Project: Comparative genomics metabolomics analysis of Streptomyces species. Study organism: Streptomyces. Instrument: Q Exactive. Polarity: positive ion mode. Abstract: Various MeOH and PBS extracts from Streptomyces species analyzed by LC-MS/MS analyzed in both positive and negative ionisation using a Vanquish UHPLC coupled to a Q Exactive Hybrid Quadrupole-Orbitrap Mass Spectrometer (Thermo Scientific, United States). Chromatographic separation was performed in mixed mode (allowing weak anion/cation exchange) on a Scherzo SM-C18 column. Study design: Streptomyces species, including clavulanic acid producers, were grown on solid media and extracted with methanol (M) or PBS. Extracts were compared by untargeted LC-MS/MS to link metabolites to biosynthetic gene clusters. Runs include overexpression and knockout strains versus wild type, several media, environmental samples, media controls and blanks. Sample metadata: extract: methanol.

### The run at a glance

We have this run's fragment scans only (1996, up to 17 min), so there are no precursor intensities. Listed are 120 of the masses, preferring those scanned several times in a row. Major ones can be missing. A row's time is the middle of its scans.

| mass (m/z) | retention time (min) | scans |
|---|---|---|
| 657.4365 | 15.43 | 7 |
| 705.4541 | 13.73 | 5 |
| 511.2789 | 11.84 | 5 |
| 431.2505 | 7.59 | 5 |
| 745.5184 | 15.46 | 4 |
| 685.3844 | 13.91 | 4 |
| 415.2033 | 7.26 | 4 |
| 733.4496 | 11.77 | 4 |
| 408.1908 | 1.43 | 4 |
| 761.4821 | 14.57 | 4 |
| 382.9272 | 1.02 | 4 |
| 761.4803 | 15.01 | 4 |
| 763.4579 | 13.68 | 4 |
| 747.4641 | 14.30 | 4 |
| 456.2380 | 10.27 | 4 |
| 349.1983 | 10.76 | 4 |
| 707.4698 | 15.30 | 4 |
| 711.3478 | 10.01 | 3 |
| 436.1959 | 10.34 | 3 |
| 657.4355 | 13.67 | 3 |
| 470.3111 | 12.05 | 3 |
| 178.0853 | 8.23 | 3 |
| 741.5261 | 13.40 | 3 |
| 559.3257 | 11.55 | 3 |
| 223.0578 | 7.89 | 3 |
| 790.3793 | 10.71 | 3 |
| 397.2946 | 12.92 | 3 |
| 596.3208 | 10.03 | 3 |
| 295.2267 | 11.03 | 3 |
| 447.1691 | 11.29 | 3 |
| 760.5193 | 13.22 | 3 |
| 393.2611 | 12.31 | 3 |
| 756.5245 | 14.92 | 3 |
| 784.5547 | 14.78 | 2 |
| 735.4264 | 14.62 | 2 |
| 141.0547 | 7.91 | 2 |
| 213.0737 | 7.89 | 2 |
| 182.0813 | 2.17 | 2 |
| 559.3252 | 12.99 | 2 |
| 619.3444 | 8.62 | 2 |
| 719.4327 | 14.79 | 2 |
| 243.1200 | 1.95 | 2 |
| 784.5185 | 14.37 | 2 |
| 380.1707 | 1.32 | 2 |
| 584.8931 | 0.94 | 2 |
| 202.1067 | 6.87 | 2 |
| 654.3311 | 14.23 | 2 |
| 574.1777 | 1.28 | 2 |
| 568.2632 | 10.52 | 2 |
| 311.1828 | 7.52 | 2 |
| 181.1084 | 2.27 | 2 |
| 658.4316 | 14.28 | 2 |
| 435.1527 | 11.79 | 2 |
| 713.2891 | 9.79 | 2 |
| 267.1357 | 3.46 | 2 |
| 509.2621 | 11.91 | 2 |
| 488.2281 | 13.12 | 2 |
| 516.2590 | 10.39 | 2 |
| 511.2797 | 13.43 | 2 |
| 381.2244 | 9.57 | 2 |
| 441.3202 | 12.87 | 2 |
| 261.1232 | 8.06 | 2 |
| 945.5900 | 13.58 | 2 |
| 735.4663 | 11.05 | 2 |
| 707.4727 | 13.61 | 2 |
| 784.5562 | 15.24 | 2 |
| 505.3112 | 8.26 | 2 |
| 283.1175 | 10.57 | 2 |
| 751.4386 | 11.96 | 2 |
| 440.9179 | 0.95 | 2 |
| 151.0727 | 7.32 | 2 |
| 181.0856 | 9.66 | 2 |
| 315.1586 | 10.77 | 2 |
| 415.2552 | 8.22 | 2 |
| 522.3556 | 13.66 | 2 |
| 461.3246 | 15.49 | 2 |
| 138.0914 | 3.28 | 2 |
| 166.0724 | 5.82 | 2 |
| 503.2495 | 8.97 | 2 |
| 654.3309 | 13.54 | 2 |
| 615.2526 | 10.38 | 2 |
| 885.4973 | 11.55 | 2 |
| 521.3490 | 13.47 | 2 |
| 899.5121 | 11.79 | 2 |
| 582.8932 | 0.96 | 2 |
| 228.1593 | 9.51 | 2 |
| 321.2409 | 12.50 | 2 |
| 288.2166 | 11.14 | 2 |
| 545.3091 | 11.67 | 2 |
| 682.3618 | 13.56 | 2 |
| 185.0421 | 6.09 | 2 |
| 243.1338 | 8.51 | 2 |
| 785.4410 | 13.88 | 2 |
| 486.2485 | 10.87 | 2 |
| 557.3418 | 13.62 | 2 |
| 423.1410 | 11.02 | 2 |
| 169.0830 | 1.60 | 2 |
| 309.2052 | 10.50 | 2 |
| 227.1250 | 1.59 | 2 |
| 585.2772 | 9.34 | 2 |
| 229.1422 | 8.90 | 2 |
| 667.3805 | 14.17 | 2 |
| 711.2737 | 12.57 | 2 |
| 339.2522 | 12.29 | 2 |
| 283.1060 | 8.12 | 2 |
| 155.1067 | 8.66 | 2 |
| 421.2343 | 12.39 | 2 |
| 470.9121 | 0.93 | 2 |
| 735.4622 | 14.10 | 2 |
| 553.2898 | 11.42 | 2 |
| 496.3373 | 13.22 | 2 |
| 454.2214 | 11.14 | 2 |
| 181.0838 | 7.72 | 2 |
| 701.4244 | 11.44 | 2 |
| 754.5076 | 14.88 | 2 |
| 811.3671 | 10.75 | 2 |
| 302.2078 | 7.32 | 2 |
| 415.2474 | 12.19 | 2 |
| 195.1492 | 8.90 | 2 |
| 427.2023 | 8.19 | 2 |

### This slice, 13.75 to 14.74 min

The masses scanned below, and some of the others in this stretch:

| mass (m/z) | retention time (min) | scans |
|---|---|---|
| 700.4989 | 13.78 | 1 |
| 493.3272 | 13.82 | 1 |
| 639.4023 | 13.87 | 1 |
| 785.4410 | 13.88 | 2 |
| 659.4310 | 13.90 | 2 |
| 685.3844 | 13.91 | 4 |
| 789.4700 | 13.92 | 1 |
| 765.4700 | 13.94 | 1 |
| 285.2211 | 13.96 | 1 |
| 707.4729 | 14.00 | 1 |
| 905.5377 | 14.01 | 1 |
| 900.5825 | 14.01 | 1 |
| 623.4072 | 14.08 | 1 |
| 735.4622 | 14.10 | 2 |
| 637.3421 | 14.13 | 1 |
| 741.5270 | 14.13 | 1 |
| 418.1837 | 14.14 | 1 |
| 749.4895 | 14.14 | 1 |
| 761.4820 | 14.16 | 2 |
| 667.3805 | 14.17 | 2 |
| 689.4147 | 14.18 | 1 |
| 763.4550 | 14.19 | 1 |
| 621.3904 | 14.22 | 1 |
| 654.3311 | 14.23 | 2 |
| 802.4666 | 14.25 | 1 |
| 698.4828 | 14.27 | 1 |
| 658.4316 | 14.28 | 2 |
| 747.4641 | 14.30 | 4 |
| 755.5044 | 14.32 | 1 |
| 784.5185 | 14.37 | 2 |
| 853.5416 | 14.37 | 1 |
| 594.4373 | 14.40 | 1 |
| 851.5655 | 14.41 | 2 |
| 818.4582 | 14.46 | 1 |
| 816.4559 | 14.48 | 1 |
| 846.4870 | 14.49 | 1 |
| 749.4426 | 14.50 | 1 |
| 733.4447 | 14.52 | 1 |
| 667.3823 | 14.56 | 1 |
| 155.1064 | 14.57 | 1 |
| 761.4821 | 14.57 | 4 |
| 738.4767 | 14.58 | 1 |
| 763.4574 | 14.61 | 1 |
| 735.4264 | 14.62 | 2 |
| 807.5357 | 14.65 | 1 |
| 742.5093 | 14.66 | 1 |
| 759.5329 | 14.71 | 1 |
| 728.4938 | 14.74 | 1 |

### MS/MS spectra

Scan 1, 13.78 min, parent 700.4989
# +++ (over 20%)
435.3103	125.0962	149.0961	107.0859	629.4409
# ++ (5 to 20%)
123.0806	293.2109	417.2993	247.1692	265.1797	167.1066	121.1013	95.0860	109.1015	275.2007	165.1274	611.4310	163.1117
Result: Ion C38H70NO10+, likely [M+NH4]+ of C38H66O10; structure open. Estimated probability 0.98.
Peak assignments:
  95.0860: C7H11+
  107.0859: C8H11+
  109.1015: C8H13+
  121.1013: C9H13+
  123.0806: C8H11O+
  125.0962: C8H13O+
  149.0961: C10H13O+
  163.1117: C11H15O+
  165.1274: C11H17O+
  167.1066: C10H15O2+
  247.1692: C16H23O2+
  265.1797: C16H25O3+
  275.2007: C18H27O2+
  293.2109: C18H29O3+
  435.3103: C26H43O5+
  611.4310: C38H59O6+
  629.4409: C38H61O7+

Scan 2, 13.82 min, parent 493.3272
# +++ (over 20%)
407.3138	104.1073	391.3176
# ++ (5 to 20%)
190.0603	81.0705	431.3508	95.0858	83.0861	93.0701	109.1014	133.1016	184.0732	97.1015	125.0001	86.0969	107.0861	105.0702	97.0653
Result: Ranked ion formulas (unconfirmed): C27H45N2O6+ 0.72. If C27H45N2O6+: fragments: 133.1016 C10H13+, 109.1014 C8H13+, 107.0861 C8H11+, 105.0702 C8H9+, 104.1073 C5H14NO+, 97.1015 C7H13+, 97.0653 C6H9O+, 95.0858 C7H11+, 93.0701 C7H9+, 86.0969 C5H12N+, 83.0861 C6H11+, 81.0705 C6H9+. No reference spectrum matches.

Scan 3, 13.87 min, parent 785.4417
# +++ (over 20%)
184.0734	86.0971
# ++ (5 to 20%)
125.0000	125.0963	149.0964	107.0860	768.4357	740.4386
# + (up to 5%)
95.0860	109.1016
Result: Low-mass fragments fit 149.0964 C10H13O+, 125.0963 C8H13O+, 107.0860 C8H11+, 86.0971 C5H12N+. No confident formula. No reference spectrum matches.

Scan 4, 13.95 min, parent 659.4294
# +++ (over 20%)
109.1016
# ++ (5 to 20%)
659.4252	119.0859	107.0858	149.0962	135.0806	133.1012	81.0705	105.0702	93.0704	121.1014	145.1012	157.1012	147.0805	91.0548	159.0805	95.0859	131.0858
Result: Neutral formula C42H58O6 ([M+H]+); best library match Fucoxanthin, SMILES CC(=O)OC1CC(C)(C)C(=C=CC(C)=CC=CC(C)=CC=CC=C(C)C=CC=C(C)C(=O)CC23OC2(C)CC(O)CC3(C)C)C(C)(O)C1. Class: Prenol lipids.
Peak assignments:
  81.0705: C6H9+
  91.0548: C7H7+
  93.0704: C7H9+
  95.0859: C7H11+
  105.0702: C8H9+
  107.0858: C8H11+
  109.1016: C8H13+
  119.0859: C9H11+
  121.1014: C9H13+
  131.0858: C10H11+
  133.1012: C10H13+
  135.0806: C9H11O+
  145.1012: C11H13+
  147.0805: C10H11O+
  149.0962: C10H13O+
  157.1012: C12H13+
  159.0805: C11H11O+
  659.4252: precursor

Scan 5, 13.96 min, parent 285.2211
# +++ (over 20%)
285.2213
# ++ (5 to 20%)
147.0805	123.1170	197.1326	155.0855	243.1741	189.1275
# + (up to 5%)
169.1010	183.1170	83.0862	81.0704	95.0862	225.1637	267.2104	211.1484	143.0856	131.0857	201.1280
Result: Ion C20H29O+, likely [M+H]+ of C20H28O; structure open. Estimated probability 0.79. Class: Prenol lipids.
Candidates for C20H28O [M+H]+, with the chance of each:
  7-Dehydroabietanone, CC(C)c1ccc2c(c1)C(=O)CC1C(C)(C)CCCC21C (0.49)
  not listed (0.51)
Peak assignments:
  81.0704: C6H9+
  83.0862: C6H11+
  95.0862: C7H11+ (C13H18O lost)
  123.1170: C9H15+ (C11H14O lost)
  131.0857: C10H11+ (C10H18O lost)
  143.0856: C11H11+ (C9H18O lost)
  147.0805: C10H11O+ (C10H18 lost)
  155.0855: C12H11+ (C8H18O lost)
  169.1010: C13H13+ (C7H16O lost)
  183.1170: C14H15+ (C6H14O lost)
  189.1275: C13H17O+ (C7H12 lost)
  197.1326: C15H17+ (C5H12O lost)
  201.1280: C14H17O+ (C6H12 lost)
  211.1484: C16H19+ (C4H10O lost)
  225.1637: C17H21+ (C3H8O lost)
  243.1741: C17H23O+ (C3H6 lost)
  267.2104: C20H27+ (H2O lost)
  285.2213: precursor

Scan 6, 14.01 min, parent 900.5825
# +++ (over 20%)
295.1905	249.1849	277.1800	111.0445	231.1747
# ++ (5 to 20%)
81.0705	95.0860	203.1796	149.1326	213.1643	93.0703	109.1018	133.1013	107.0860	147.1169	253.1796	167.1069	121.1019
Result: Ion formula probably C51H82NO12+. Estimated probability 0.65.
Peak assignments:
  81.0705: C6H9+
  93.0703: C7H9+
  95.0860: C7H11+
  107.0860: C8H11+
  109.1018: C8H13+
  111.0445: C6H7O2+
  121.1019: C9H13+
  133.1013: C10H13+
  147.1169: C11H15+
  149.1326: C11H17+
  167.1069: C10H15O2+
  203.1796: C15H23+
  213.1643: C16H21+
  231.1747: C16H23O+
  249.1849: C16H25O2+
  253.1796: C15H25O3+
  277.1800: C17H25O3+
  295.1905: C17H27O4+

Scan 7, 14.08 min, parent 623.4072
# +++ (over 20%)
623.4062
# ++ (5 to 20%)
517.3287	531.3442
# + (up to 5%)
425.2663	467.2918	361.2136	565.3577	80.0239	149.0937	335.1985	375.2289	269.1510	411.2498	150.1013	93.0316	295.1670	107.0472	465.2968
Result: Ion C40H56NaO4+, likely [M+Na]+ of C40H56O4; structure open. Estimated probability 0.92. Class: Prenol lipids.
Candidates for C40H56O4 [M+Na]+, with the chance of each:
  violaxanthin, CC(C=CC=C(C)C=CC12OC1(C)CC(O)CC2(C)C)=CC=CC=C(C)C=CC=C(C)C=CC12OC1(C)CC(O)CC2(C)C (0.06)
  capsorubin, CC(C=CC=C(C)C=CC(=O)C1(C)CC(O)CC1(C)C)=CC=CC=C(C)C=CC=C(C)C=CC(=O)C1(C)CC(O)CC1(C)C (0.05)
  9'-cis-neoxanthin, CC(C=C=C1C(C)(C)CC(O)CC1(C)O)=CC=CC(C)=CC=CC=C(C)C=CC=C(C)C=CC12OC1(C)CC(O)CC2(C)C (0.04)
  not listed (0.85)
Peak assignments:
  93.0316: C4H6NaO+
  107.0472: C5H8NaO+
  149.0937: C8H14NaO+
  269.1510: C16H22NaO2+
  295.1670: C18H24NaO2+
  335.1985: C21H28NaO2+
  361.2136: C23H30NaO2+
  425.2663: C25H38NaO4+ (C15H18 lost)
  465.2968: C28H42NaO4+ (C12H14 lost)
  467.2918: C31H40NaO2+ (C9H16O2 lost)
  517.3287: C32H46NaO4+ (C8H10 lost)
  531.3442: C33H48NaO4+ (C7H8 lost)
  623.4062: precursor

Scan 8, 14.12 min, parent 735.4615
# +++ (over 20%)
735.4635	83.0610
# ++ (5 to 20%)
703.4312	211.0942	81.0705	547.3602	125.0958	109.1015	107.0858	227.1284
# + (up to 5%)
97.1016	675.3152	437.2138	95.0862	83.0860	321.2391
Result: Low-mass fragments fit 109.1015 C8H13+, 107.0858 C8H11+, 97.1016 C7H13+, 83.0610 C4H7N2+, 81.0705 C6H9+. No confident formula. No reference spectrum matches.

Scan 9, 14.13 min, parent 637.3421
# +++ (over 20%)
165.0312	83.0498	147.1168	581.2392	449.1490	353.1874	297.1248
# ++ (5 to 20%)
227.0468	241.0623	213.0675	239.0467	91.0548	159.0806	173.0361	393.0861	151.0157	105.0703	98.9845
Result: Low-mass fragments fit 147.1168 C11H15+, 105.0703 C8H9+, 91.0548 C7H7+, 83.0498 C5H7O+. No confident formula. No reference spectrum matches.

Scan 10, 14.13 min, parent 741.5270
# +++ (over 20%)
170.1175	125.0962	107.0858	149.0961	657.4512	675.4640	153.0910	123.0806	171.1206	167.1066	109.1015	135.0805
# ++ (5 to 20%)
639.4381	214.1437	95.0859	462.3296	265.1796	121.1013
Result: Ion formula probably C40H73N2O10+. Estimated probability 0.63.
Peak assignments:
  95.0859: C7H11+
  107.0858: C8H11+
  109.1015: C8H13+
  121.1013: C9H13+
  123.0806: C8H11O+
  125.0962: C8H13O+
  135.0805: C9H11O+
  149.0961: C10H13O+
  153.0910: C9H13O2+
  167.1066: C10H15O2+
  170.1175: C9H16NO2+
  214.1437: C11H20NO3+
  265.1796: C16H25O3+
  639.4381: C38H59N2O6+

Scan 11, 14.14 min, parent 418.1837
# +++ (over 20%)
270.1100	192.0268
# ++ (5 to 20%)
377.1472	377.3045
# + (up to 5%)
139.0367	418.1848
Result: Ion C20H29NNaO7+, likely [M+Na]+ of C20H29NO7; structure open. Estimated probability 0.89.
Peak assignments:
  139.0367: C5H8NaO3+
  192.0268: C7H7NNaO4+
  270.1100: C14H17NNaO3+ (C6H12O4 lost)
  418.1848: precursor

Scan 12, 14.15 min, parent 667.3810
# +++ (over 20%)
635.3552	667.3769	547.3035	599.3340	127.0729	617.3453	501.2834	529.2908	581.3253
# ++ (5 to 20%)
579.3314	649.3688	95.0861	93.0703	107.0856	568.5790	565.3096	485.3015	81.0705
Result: Precursor loses CH4O to 635.3552. Low-mass fragments fit 107.0856 C8H11+, 95.0861 C7H11+, 93.0703 C7H9+, 81.0705 C6H9+. No confident formula. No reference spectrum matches.

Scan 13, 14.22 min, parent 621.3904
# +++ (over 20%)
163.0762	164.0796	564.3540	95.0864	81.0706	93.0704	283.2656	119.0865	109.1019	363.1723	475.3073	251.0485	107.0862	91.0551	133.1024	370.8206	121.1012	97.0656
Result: Low-mass fragments fit 121.1012 C9H13+, 109.1019 C8H13+, 107.0862 C8H11+, 97.0656 C6H9O+, 93.0704 C7H9+. No confident formula. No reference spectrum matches.

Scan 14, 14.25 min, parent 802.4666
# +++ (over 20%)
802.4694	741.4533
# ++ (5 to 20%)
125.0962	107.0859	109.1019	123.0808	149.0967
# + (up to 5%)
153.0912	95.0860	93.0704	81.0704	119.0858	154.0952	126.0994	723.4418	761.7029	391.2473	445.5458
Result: Low-mass fragments fit 149.0967 C10H13O+, 125.0962 C8H13O+, 123.0808 C8H11O+, 119.0858 C9H11+, 109.1019 C8H13+, 107.0859 C8H11+, 95.0860 C7H11+, 93.0704 C7H9+, 81.0704 C6H9+. No confident formula. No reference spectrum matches.

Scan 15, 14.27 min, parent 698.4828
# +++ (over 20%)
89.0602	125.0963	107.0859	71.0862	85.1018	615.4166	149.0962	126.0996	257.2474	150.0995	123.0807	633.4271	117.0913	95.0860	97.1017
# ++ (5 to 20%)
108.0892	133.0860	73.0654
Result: Ion C38H68NO10+, likely [M+NH4]+ of C38H64O10; structure open. Estimated probability 0.77.
Peak assignments:
  71.0862: C5H11+
  73.0654: C4H9O+
  85.1018: C6H13+
  95.0860: C7H11+
  97.1017: C7H13+
  107.0859: C8H11+
  117.0913: C6H13O2+
  123.0807: C8H11O+
  125.0963: C8H13O+
  149.0962: C10H13O+
  257.2474: C16H33O2+

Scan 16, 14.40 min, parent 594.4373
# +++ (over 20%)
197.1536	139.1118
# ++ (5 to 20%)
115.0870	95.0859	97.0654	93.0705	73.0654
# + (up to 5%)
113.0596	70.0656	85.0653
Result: Ranked ion formulas (unconfirmed): C34H60NO7+ 0.66. If C34H60NO7+: assigned ions: 197.1536 C12H21O2+, 139.1118 C9H15O+, 113.0596 C6H9O2+, 97.0654 C6H9O+, 95.0859 C7H11+, 93.0705 C7H9+, 85.0653 C5H9O+, 73.0654 C4H9O+, 70.0656 C4H8N+. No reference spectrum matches.

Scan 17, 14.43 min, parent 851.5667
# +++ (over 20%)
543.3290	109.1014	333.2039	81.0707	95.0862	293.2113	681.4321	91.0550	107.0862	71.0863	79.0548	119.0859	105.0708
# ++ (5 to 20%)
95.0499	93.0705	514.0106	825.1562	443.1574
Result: Low-mass fragments fit 119.0859 C9H11+, 109.1014 C8H13+, 107.0862 C8H11+, 95.0862 C7H11+, 93.0705 C7H9+, 91.0550 C7H7+, 79.0548 C6H7+. No confident formula. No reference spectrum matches.

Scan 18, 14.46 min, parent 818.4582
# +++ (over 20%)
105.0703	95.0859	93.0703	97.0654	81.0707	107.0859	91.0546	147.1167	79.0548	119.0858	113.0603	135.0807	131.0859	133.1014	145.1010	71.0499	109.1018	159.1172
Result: Low-mass fragments fit 159.1172 C12H15+, 147.1167 C11H15+, 145.1010 C11H13+, 135.0807 C9H11O+, 133.1014 C10H13+, 131.0859 C10H11+, 119.0858 C9H11+, 113.0603 C6H9O2+, 109.1018 C8H13+, 107.0859 C8H11+, 105.0703 C8H9+, 97.0654 C6H9O+, 95.0859 C7H11+, 93.0703 C7H9+, 91.0546 C7H7+, 79.0548 C6H7+. No confident formula. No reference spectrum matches.

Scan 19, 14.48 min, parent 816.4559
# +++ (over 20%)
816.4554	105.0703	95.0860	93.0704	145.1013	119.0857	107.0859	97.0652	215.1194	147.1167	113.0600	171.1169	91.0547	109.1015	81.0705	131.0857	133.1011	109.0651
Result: Ion C44H66NO13+; neutral C44H62O13, RDBE 14; structure open.
Peak assignments:
  81.0705: C6H9+
  91.0547: C7H7+
  93.0704: C7H9+
  95.0860: C7H11+
  97.0652: C6H9O+
  105.0703: C8H9+
  107.0859: C8H11+
  109.0651: C7H9O+
  109.1015: C8H13+
  113.0600: C6H9O2+
  119.0857: C9H11+
  131.0857: C10H11+
  133.1011: C10H13+
  145.1013: C11H13+
  147.1167: C11H15+
  171.1169: C13H15+
  816.4554: precursor

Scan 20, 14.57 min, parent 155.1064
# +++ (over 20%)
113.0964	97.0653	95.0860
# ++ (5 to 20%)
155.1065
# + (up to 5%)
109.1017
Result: The ion is C9H15O2+. Estimated probability 1.00.
Peak assignments:
  95.0860: C7H11+ (C2H4O2 lost)
  97.0653: C6H9O+ (C3H6O lost)
  109.1017: C8H13+ (CH2O2 lost)
  113.0964: C7H13O+ (C2H2O lost)
  155.1065: precursor

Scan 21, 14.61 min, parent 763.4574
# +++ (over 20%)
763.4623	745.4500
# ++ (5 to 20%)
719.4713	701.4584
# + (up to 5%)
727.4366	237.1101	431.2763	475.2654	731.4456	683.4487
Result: Precursor loses H2O to 745.4500, 2 H2O to 727.4366. No confident formula. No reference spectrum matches.

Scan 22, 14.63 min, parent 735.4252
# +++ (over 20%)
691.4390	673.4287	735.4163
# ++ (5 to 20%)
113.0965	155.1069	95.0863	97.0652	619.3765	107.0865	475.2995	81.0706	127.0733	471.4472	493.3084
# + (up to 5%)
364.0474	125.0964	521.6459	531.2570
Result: Low-mass fragments fit 155.1069 C9H15O2+, 113.0965 C7H13O+, 97.0652 C6H9O+, 95.0863 C7H11+, 81.0706 C6H9+. No confident formula. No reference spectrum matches.

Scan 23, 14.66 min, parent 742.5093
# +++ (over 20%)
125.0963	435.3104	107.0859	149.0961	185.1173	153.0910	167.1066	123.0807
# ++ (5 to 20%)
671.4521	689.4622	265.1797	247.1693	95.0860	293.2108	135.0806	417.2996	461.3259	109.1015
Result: Nigericin, COC1CC(CC2CCC(C)C(C(C)C(=O)O)O2)OC2(OC(C)(C3CCC(C)(C4OC(C5OC(O)(CO)C(C)CC5C)CC4C)O3)CC2C)C1C or a close isomer (C40H68O11, [M+NH4]+). Estimated probability 0.93.
Candidates for C40H68O11 [M+NH4]+, with the chance of each:
  Nigericin, COC1CC(CC2CCC(C)C(C(C)C(=O)O)O2)OC2(OC(C)(C3CCC(C)(C4OC(C5OC(O)(CO)C(C)CC5C)CC4C)O3)CC2C)C1C (0.20)
  Abierixin, COC1CC(CC(O)CCC(C)C=C(C)C(=O)O)OC2(OC(C)(C3CCC(C)(C4OC(C5OC(O)(CO)C(C)CC5C)CC4C)O3)CC2C)C1C (0.06)
  COC(=O)C(C)C1OC(CC2CC(O)C(C)C3(O2)OC(C)(C2CCC(C)(C4OC(C5OC(O)(CO)C(C)CC5C)CC4C)O2)CC3C)CCC1C (in silico) (0.04)
  not listed (0.70)
Peak assignments:
  95.0860: C7H11+
  107.0859: C8H11+
  109.1015: C8H13+
  123.0807: C8H11O+
  125.0963: C8H13O+
  135.0806: C9H11O+
  149.0961: C10H13O+
  153.0910: C9H13O2+
  167.1066: C10H15O2+
  185.1173: C10H17O3+
  247.1693: C16H23O2+
  265.1797: C16H25O3+
  293.2108: C18H29O3+
  417.2996: C26H41O4+
  435.3104: C26H43O5+
  461.3259: C28H45O5+
  671.4521: C40H63O8+
  689.4622: C40H65O9+ (2 H2O + NH3 lost)

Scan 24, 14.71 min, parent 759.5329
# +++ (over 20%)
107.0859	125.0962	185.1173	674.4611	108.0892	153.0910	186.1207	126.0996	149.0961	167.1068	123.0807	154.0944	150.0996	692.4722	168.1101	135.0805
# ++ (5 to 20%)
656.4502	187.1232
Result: Low-mass fragments fit 149.0961 C10H13O+, 135.0805 C9H11O+, 125.0962 C8H13O+, 123.0807 C8H11O+, 107.0859 C8H11+. No confident formula. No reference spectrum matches.

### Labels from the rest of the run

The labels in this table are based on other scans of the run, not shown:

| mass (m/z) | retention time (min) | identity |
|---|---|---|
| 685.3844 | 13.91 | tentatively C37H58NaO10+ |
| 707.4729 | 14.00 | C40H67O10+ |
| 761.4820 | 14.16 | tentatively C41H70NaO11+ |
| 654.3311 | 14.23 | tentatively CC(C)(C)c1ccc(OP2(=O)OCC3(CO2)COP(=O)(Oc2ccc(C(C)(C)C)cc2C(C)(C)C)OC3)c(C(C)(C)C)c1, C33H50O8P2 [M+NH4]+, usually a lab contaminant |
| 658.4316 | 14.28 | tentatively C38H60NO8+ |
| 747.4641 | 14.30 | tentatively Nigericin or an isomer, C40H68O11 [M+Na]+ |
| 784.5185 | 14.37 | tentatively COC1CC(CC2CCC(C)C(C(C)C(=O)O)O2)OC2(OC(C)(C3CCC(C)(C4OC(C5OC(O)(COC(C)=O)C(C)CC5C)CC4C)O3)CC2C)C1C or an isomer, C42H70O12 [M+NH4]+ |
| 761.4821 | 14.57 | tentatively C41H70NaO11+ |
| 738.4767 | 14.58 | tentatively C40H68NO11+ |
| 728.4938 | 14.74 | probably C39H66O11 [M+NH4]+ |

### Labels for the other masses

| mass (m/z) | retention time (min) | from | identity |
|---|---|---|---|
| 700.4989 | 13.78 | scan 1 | probably C38H66O10 [M+NH4]+ |
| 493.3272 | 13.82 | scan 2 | not assigned |
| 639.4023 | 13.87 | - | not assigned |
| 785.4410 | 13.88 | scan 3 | not assigned |
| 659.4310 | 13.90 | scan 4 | putatively Fucoxanthin, C42H58O6 [M+H]+ |
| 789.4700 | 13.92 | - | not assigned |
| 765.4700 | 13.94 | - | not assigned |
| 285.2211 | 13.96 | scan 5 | probably C20H28O [M+H]+ |
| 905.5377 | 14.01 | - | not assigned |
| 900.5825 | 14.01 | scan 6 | tentatively C51H82NO12+ |
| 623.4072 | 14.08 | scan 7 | probably C40H56O4 [M+Na]+ |
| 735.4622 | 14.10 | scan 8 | not assigned |
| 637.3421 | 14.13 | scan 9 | not assigned |
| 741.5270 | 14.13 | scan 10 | tentatively C40H73N2O10+ |
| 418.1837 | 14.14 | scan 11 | probably C20H29NO7 [M+Na]+ |
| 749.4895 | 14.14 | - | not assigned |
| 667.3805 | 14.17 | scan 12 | not assigned |
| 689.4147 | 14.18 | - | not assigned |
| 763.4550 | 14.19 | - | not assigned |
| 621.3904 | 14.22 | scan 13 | not assigned |
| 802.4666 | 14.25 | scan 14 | not assigned |
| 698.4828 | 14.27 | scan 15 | probably C38H64O10 [M+NH4]+ |
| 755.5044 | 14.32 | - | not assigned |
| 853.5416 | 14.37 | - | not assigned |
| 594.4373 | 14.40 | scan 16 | not assigned |
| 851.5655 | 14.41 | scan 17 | not assigned |
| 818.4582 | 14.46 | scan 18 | not assigned |
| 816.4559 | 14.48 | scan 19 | C44H66NO13+ |
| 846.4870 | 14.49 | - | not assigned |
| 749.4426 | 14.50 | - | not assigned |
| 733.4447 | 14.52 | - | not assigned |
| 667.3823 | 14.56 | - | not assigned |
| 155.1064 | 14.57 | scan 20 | C9H15O2+ |
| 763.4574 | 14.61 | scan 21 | not assigned |
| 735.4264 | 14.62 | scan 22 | not assigned |
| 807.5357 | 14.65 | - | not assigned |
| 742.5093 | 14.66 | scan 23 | Nigericin or an isomer, C40H68O11 [M+NH4]+ |
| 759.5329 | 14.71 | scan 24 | not assigned |